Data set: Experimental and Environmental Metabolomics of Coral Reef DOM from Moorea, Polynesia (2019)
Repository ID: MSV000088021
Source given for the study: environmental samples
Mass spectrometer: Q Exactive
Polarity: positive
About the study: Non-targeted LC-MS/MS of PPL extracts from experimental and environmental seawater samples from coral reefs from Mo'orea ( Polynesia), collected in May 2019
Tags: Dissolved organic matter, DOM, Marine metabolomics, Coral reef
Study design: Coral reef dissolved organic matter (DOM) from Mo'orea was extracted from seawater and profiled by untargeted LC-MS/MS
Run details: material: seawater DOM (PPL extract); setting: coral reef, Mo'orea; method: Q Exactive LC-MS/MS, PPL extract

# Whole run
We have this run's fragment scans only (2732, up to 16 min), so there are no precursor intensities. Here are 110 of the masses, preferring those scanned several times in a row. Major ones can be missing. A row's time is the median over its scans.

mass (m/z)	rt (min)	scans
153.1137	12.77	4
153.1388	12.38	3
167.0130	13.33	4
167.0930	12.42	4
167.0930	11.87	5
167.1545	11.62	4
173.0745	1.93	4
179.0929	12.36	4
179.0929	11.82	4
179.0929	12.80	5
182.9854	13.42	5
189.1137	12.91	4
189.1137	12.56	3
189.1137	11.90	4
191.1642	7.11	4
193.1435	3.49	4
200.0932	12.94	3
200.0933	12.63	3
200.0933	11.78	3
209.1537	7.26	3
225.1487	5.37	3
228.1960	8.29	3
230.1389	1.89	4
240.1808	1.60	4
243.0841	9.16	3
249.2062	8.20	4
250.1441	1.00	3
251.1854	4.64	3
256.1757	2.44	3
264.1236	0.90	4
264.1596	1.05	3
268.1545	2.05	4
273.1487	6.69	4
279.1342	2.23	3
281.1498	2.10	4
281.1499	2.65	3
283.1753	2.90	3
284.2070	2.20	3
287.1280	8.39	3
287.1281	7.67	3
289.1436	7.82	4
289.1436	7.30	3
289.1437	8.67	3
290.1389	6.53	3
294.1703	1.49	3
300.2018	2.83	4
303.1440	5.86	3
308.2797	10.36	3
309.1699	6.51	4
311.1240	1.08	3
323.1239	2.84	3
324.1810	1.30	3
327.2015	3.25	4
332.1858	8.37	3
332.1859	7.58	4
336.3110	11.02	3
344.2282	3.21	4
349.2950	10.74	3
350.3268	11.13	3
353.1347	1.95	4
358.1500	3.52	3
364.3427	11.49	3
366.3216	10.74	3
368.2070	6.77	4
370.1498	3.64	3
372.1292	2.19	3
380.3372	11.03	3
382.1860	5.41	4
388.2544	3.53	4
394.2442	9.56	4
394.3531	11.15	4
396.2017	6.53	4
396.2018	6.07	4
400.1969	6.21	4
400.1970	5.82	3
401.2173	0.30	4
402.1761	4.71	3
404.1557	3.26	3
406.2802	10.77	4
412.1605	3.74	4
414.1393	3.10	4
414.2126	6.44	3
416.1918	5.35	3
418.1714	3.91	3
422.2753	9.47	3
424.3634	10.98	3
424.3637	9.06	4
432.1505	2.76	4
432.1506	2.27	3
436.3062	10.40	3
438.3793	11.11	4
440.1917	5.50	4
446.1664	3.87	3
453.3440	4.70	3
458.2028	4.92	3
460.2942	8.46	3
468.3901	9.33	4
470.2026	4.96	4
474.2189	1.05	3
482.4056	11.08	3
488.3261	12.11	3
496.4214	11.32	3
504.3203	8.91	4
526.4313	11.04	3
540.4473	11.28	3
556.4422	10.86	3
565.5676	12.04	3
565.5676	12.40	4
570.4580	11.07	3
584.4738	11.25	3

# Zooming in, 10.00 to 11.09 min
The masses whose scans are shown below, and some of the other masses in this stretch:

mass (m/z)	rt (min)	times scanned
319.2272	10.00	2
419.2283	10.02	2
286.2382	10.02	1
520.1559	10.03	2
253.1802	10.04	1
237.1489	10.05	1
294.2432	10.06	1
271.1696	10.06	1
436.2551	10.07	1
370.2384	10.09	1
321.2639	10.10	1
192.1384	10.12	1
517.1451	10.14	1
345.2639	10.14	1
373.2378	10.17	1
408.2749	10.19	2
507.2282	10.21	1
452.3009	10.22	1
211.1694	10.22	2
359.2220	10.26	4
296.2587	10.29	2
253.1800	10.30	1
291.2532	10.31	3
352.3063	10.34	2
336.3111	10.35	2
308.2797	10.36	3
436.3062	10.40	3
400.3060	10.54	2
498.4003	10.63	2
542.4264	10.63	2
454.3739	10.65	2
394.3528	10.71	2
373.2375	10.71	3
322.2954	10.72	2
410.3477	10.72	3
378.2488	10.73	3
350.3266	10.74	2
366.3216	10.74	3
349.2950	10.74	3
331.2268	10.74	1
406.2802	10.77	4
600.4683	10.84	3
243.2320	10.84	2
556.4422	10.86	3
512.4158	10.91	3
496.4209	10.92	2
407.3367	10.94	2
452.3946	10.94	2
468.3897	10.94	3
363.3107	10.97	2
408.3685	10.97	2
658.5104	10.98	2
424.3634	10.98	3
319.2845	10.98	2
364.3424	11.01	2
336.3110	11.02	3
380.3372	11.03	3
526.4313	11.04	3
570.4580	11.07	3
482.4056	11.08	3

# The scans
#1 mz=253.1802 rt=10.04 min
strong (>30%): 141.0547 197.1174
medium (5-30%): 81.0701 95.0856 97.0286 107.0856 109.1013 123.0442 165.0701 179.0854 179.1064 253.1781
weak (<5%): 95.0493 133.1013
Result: C15H25O3+; most likely C15H24O3 as [M+H]+. No structure assigned.
Peak assignments:
- 81.0701 C6H9+
- 95.0493 C6H7O+
- 95.0856 C7H11+
- 97.0286 C5H5O2+
- 107.0856 C8H11+
- 109.1013 C8H13+
- 123.0442 C7H7O2+
- 133.1013 C10H13+
- 141.0547 C7H9O3+
- 179.1064 C11H15O2+
- 197.1174 C11H17O3+
- 253.1781 C15H25O3+ (precursor)

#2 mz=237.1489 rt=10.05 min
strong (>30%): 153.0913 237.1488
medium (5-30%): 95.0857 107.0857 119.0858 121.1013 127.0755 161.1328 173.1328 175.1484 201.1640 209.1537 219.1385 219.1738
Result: C14H21O3+; most likely C14H20O3 as [M+H]+. No structure assigned.
Peak assignments:
- 95.0857 C7H11+
- 107.0857 C8H11+
- 119.0858 C9H11+
- 121.1013 C9H13+
- 127.0755 C7H11O2+
- 153.0913 C9H13O2+
- 161.1328 C12H17+
- 173.1328 C13H17+
- 175.1484 C13H19+
- 209.1537 C13H21O2+
- 219.1385 C14H19O2+
- 237.1488 C14H21O3+ (precursor)

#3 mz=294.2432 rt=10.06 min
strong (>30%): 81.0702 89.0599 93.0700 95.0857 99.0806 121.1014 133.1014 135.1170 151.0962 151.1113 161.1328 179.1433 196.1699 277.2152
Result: Composition C18H32NO2+; not identified further.
Peak assignments:
- 81.0702 C6H9+
- 93.0700 C7H9+
- 95.0857 C7H11+
- 99.0806 C6H11O+
- 121.1014 C9H13+
- 133.1014 C10H13+
- 135.1170 C10H15+
- 151.1113 C10H15O+
- 161.1328 C12H17+
- 179.1433 C12H19O+
- 196.1699 C12H22NO+

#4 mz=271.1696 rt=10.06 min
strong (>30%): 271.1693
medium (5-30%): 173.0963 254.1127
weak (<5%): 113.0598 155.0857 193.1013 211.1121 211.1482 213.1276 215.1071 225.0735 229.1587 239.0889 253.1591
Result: Composition C18H23O2+; not identified further.

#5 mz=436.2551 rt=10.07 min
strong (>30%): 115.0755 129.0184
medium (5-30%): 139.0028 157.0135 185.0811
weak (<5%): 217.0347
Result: [M+NH4]+ of C20H34O9; a weak lead is CCCCOC(=O)COC(=O)CC(O)(CC(=O)OCCCC)C(=O)OCCCC or something close to it. Class: Carboxylic acids and derivatives.
Peak assignments:
- 115.0755 C6H11O2+
- 129.0184 C5H5O4+
- 157.0135 C6H5O5+
- 185.0811 C9H13O4+
- 217.0347 C8H9O7+

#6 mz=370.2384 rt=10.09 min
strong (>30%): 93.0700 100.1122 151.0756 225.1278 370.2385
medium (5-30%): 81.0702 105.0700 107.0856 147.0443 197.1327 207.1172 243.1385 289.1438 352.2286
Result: Composition C23H32NO3+; not identified further.
Peak assignments:
- 81.0702 C6H9+
- 93.0700 C7H9+
- 100.1122 C6H14N+
- 105.0700 C8H9+
- 107.0856 C8H11+
- 147.0443 C9H7O2+
- 151.0756 C9H11O2+
- 197.1327 C15H17+
- 207.1172 C16H15+
- 225.1278 C16H17O+
- 243.1385 C16H19O2+
- 370.2385 C23H32NO3+ (precursor)

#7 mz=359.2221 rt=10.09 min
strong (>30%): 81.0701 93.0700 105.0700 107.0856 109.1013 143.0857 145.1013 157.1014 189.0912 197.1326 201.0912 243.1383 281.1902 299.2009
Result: Composition C22H31O4+; not identified further.
Peak assignments:
- 81.0701 C6H9+
- 93.0700 C7H9+
- 105.0700 C8H9+
- 107.0856 C8H11+
- 109.1013 C8H13+
- 143.0857 C11H11+
- 145.1013 C11H13+
- 157.1014 C12H13+
- 189.0912 C12H13O2+
- 197.1326 C15H17+
- 201.0912 C13H13O2+
- 243.1383 C16H19O2+
- 281.1902 C20H25O+
- 299.2009 C20H27O2+

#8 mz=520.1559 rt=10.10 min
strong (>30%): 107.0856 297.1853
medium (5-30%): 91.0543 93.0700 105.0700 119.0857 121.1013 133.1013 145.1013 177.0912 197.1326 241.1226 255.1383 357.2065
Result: Low-mass fragments fit 145.1013 C11H13+, 133.1013 C10H13+, 121.1013 C9H13+, 119.0857 C9H11+, 107.0856 C8H11+, 105.0700 C8H9+, 93.0700 C7H9+, 91.0543 C7H7+. Formula candidates: C19H32NNaO12P+, score 0.11. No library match.

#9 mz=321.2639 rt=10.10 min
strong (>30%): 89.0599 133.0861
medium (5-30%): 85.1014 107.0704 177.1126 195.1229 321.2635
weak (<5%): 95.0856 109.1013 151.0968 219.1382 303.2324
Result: [M+H]+ of C17H36O5; a weak lead is 2-[2-[2-(2-nonoxyethoxy)ethoxy]ethoxy]ethanol, CCCCCCCCCOCCOCCOCCOCCO or something close to it. Class: Organooxygen compounds.
Peak assignments:
- 85.1014 C6H13+
- 107.0704 C4H11O3+
- 151.0968 C6H15O4+
- 195.1229 C8H19O5+
- 321.2635 C17H37O5+ (precursor)
Possible structures for C17H36O5 [M+H]+ (probability):
- 2-[2-[2-(2-nonoxyethoxy)ethoxy]ethoxy]ethanol, CCCCCCCCCOCCOCCOCCOCCO 0.20
- other 0.80

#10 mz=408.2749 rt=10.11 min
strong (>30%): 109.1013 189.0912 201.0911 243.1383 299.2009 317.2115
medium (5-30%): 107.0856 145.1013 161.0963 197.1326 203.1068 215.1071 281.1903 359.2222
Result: C23H38NO5+; most likely C23H34O5 as [M+NH4]+. No structure assigned.
Peak assignments:
- 107.0856 C8H11+
- 109.1013 C8H13+
- 145.1013 C11H13+
- 161.0963 C11H13O+
- 189.0912 C12H13O2+
- 197.1326 C15H17+
- 201.0911 C13H13O2+
- 203.1068 C13H15O2+
- 215.1071 C14H15O2+
- 281.1903 C20H25O+
- 299.2009 C20H27O2+
- 317.2115 C20H29O3+
- 359.2222 C22H31O4+

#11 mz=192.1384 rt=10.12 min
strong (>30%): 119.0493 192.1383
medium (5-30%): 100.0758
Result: Composition C12H18NO+; not identified further.
Peak assignments:
- 100.0758 C5H10NO+
- 119.0493 C8H7O+
- 192.1383 C12H18NO+ (precursor)

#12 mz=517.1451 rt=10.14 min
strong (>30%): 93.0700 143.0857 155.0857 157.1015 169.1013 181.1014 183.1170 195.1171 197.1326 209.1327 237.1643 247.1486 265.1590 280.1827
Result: Low-mass fragments fit 169.1013 C13H13+, 157.1015 C12H13+, 155.0857 C12H11+, 143.0857 C11H11+, 93.0700 C7H9+. Formula candidates: C20H31NaO12P+, score 0.19; C24H25N2O11+, score 0.18. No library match.

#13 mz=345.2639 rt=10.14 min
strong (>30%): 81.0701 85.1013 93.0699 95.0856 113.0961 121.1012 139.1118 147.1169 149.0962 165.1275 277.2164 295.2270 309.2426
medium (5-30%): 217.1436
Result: A weak lead: FA 18:1;O3 methyl ester, C19H36O5, [M+H]+.
Peak assignments:
- 81.0701 C6H9+
- 85.1013 C6H13+
- 93.0699 C7H9+
- 95.0856 C7H11+
- 113.0961 C7H13O+
- 121.1012 C9H13+
- 139.1118 C9H15O+
- 147.1169 C11H15+
- 149.0962 C10H13O+
- 165.1275 C11H17O+
- 217.1436 C11H21O4+
- 277.2164 C18H29O2+
- 295.2270 C18H31O3+
- 309.2426 C19H33O3+

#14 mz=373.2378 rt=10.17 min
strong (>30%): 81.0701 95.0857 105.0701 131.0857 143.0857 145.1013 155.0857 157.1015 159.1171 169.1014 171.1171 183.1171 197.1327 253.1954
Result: Composition C23H33O4+; not identified further.
Peak assignments:
- 81.0701 C6H9+
- 95.0857 C7H11+
- 105.0701 C8H9+
- 131.0857 C10H11+
- 143.0857 C11H11+
- 145.1013 C11H13+
- 155.0857 C12H11+
- 157.1015 C12H13+
- 159.1171 C12H15+
- 169.1014 C13H13+
- 171.1171 C13H15+
- 183.1171 C14H15+
- 197.1327 C15H17+
- 253.1954 C19H25+

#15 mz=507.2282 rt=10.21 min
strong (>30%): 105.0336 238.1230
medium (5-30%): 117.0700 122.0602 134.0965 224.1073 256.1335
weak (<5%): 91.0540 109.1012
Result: Composition C32H31N2O4+; not identified further.
Peak assignments:
- 105.0336 C7H5O+
- 117.0700 C9H9+
- 122.0602 C7H8NO+
- 134.0965 C9H12N+
- 224.1073 C15H14NO+
- 238.1230 C16H16NO+
- 256.1335 C16H18NO2+

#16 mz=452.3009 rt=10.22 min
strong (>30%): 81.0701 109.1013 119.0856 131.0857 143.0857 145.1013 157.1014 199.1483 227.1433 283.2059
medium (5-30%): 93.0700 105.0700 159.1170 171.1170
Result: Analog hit: a known compound | CC1CCC2(C)C(CC(O)C(O)C23CO3)C1(C)CCC1=CC(=O)OC1O | [M+NH4]+ | delta +68.0626 | +C5H8. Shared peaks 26, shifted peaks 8. So [M+NH4]+ of C25H38O6. The formula is firmer than the structure.
Peak assignments:
- 81.0701 C6H9+
- 93.0700 C7H9+
- 105.0700 C8H9+
- 109.1013 C8H13+
- 119.0856 C9H11+
- 131.0857 C10H11+
- 143.0857 C11H11+
- 145.1013 C11H13+
- 157.1014 C12H13+
- 159.1170 C12H15+
- 171.1170 C13H15+
- 199.1483 C15H19+

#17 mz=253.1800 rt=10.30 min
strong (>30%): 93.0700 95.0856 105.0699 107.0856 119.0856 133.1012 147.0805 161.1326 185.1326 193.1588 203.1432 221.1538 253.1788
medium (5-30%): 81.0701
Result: Composition C15H25O3+; not identified further.
Peak assignments:
- 81.0701 C6H9+
- 93.0700 C7H9+
- 95.0856 C7H11+
- 105.0699 C8H9+
- 107.0856 C8H11+
- 119.0856 C9H11+
- 133.1012 C10H13+
- 161.1326 C12H17+
- 185.1326 C14H17+
- 193.1588 C13H21O+
- 203.1432 C14H19O+
- 221.1538 C14H21O2+
- 253.1788 C15H25O3+ (precursor)

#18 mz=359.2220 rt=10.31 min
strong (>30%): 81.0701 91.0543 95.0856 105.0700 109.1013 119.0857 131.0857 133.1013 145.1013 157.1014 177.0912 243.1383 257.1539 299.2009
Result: Composition C22H31O4+; not identified further.
Peak assignments:
- 81.0701 C6H9+
- 91.0543 C7H7+
- 95.0856 C7H11+
- 105.0700 C8H9+
- 109.1013 C8H13+
- 119.0857 C9H11+
- 131.0857 C10H11+
- 133.1013 C10H13+
- 145.1013 C11H13+
- 157.1014 C12H13+
- 177.0912 C11H13O2+
- 243.1383 C16H19O2+
- 257.1539 C17H21O2+
- 299.2009 C20H27O2+

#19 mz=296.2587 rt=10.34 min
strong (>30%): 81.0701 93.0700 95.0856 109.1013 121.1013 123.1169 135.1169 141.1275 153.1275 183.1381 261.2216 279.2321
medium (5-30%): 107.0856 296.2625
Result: Composition C18H34NO2+; not identified further.
Peak assignments:
- 81.0701 C6H9+
- 93.0700 C7H9+
- 95.0856 C7H11+
- 107.0856 C8H11+
- 109.1013 C8H13+
- 121.1013 C9H13+
- 123.1169 C9H15+
- 135.1169 C10H15+
- 141.1275 C9H17O+
- 153.1275 C10H17O+
- 183.1381 C11H19O2+
- 261.2216 C18H29O+
- 279.2321 C18H31O2+

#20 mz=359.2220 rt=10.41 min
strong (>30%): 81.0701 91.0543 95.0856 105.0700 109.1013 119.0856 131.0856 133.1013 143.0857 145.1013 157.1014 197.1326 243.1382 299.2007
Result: Composition C22H31O4+; not identified further.
Peak assignments:
- 81.0701 C6H9+
- 91.0543 C7H7+
- 95.0856 C7H11+
- 105.0700 C8H9+
- 109.1013 C8H13+
- 119.0856 C9H11+
- 131.0856 C10H11+
- 133.1013 C10H13+
- 143.0857 C11H11+
- 145.1013 C11H13+
- 157.1014 C12H13+
- 197.1326 C15H17+
- 243.1382 C16H19O2+
- 299.2007 C20H27O2+

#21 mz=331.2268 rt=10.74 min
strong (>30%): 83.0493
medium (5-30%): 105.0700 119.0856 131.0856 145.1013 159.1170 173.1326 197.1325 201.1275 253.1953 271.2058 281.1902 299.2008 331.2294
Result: Composition C21H31O3+; not identified further.
Peak assignments:
- 83.0493 C5H7O+
- 105.0700 C8H9+
- 119.0856 C9H11+
- 131.0856 C10H11+
- 145.1013 C11H13+
- 159.1170 C12H15+
- 173.1326 C13H17+
- 197.1325 C15H17+
- 201.1275 C14H17O+
- 253.1953 C19H25+
- 271.2058 C19H27O+
- 281.1902 C20H25O+
- 299.2008 C20H27O2+
- 331.2294 C21H31O3+ (precursor)

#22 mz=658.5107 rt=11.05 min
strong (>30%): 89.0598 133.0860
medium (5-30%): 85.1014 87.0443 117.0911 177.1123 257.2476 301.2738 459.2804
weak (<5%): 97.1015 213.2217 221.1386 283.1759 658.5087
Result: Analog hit: Polidocanol | CCCCCCCCCCCCOCCOCCOCCOCCOCCOCCOCCOCCOCCO | [M+NH4]+ | delta +58.0419 | +C3H6O. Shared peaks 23, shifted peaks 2. Likely C33H68O11, observed as [M+NH4]+. The scaffold is a hypothesis.
Peak assignments:
- 85.1014 C6H13+
- 87.0443 C4H7O2+
- 89.0598 C4H9O2+
- 97.1015 C7H13+
- 117.0911 C6H13O2+
- 133.0860 C6H13O3+
- 177.1123 C8H17O4+
- 213.2217 C14H29O+
- 221.1386 C10H21O5+
- 257.2476 C16H33O2+
- 283.1759 C12H27O7+
- 301.2738 C18H37O3+
- 658.5087 C33H72NO11+ (precursor)

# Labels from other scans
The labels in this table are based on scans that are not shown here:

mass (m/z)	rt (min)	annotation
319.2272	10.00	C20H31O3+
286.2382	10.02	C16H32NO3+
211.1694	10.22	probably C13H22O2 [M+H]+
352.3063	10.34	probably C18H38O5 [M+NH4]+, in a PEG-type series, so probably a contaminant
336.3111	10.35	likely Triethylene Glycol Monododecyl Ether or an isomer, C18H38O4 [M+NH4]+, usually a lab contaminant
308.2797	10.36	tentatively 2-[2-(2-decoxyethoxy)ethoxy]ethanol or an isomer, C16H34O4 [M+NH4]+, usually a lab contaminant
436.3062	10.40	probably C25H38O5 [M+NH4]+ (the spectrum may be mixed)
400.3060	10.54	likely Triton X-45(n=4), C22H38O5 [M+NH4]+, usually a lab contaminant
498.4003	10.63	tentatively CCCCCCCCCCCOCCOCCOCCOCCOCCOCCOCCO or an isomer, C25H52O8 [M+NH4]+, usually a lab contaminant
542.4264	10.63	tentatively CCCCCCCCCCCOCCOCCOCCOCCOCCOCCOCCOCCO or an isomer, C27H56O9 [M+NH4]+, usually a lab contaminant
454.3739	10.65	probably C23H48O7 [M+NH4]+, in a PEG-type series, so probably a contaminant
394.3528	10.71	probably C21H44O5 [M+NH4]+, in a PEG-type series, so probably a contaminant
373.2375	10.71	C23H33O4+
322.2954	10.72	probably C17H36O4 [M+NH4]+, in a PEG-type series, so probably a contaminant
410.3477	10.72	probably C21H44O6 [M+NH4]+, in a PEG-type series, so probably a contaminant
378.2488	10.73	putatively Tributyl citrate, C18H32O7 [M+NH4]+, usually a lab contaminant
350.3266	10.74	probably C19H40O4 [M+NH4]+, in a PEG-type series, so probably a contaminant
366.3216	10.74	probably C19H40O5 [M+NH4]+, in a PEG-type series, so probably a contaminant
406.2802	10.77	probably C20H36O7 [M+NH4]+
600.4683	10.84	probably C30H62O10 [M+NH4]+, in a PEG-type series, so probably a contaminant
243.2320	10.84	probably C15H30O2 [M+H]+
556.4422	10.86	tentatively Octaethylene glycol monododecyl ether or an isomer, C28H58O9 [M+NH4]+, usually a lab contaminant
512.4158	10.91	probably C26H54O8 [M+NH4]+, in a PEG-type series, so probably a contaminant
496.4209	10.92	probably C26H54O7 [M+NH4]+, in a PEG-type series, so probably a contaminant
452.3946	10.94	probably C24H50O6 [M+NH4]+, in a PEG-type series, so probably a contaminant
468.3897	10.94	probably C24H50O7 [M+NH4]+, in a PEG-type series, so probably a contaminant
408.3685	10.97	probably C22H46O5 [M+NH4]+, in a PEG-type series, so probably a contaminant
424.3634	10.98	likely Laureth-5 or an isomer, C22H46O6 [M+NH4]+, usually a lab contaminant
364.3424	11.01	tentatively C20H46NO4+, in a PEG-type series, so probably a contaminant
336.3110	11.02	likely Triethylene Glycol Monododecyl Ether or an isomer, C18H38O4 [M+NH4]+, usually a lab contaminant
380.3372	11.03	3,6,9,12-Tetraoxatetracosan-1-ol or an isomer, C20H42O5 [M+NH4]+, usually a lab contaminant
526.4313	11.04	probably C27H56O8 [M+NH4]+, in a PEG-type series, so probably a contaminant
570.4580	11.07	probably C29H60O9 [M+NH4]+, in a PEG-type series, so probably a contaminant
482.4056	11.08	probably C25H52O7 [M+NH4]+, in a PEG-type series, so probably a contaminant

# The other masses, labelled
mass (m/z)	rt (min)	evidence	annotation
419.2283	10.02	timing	probably [M+H]+ of the molecule that gives 436.2551 (C20H34O9), usually a lab contaminant
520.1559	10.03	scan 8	not assigned
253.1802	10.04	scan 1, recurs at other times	probably C15H24O3 [M+H]+ (perhaps background, or a peak's tail)
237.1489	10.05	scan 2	probably C14H20O3 [M+H]+
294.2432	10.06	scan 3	C18H32NO2+
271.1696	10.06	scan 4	probably C18H23O2+
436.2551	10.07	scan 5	tentatively CCCCOC(=O)COC(=O)CC(O)(CC(=O)OCCCC)C(=O)OCCCC or an isomer, C20H34O9 [M+NH4]+, usually a lab contaminant
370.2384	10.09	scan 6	C23H32NO3+
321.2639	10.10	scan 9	tentatively 2-[2-[2-(2-nonoxyethoxy)ethoxy]ethoxy]ethanol or an isomer, C17H36O5 [M+H]+, usually a lab contaminant
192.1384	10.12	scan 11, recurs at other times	C12H18NO+ (perhaps background, or a peak's tail)
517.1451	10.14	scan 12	not assigned
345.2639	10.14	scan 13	tentatively FA 18:1;O3 methyl ester, C19H36O5 [M+H]+
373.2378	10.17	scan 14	C23H33O4+
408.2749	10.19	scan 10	probably C23H34O5 [M+NH4]+
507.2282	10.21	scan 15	C32H31N2O4+
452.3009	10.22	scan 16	probably C25H38O6 [M+NH4]+
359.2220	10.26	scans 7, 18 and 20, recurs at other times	C22H31O4+ (perhaps background, or a peak's tail)
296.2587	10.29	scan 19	C18H34NO2+
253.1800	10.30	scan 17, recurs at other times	C15H25O3+ (perhaps background, or a peak's tail)
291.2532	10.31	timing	probably [M+H]+ of the molecule that gives 308.2797 (tentatively 2-[2-(2-decoxyethoxy)ethoxy]ethanol or an isomer), usually a lab contaminant
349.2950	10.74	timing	probably [M+H]+ of the molecule that gives 366.3216 (C19H40O5), in a PEG-type series, so probably a contaminant
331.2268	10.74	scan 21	C21H31O3+
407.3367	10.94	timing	probably [M+H]+ of the molecule that gives 424.3634 (likely Laureth-5 or an isomer), usually a lab contaminant
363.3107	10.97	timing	probably [M+H]+ of the molecule that gives 380.3372 (3,6,9,12-Tetraoxatetracosan-1-ol or an isomer), usually a lab contaminant
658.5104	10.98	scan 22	probably C33H68O11 [M+NH4]+
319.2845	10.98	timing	probably [M+H]+ of the molecule that gives 336.3110 (likely Triethylene Glycol Monododecyl Ether or an isomer), usually a lab contaminant

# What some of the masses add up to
- At 10.07 min, 2 masses probably come from one molecule, tentatively CCCCOC(=O)COC(=O)CC(O)(CC(=O)OCCCC)C(=O)OCCCC or an isomer (C20H34O9), usually a lab contaminant: 436.2551 [M+NH4]+ and 419.2283 [M+H]+.
- At 10.36 min, 2 masses probably come from one molecule, tentatively 2-[2-(2-decoxyethoxy)ethoxy]ethanol or an isomer (C16H34O4), usually a lab contaminant: 308.2797 [M+NH4]+ and 291.2532 [M+H]+.
- At 10.74 min, 2 masses probably come from one molecule, C19H40O5, in a PEG-type series, so probably a contaminant: 366.3216 [M+NH4]+ and 349.2950 [M+H]+.
- At 10.98 min, 2 masses probably come from one molecule, likely Laureth-5 or an isomer (C22H46O6), usually a lab contaminant: 424.3634 [M+NH4]+ and 407.3367 [M+H]+.
- At 11.02 min, 2 masses probably come from one molecule, likely Triethylene Glycol Monododecyl Ether or an isomer (C18H38O4), usually a lab contaminant: 336.3110 [M+NH4]+ and 319.2845 [M+H]+.
- At 11.03 min, 2 masses probably come from one molecule, 3,6,9,12-Tetraoxatetracosan-1-ol or an isomer (C20H42O5), usually a lab contaminant: 380.3372 [M+NH4]+ and 363.3107 [M+H]+.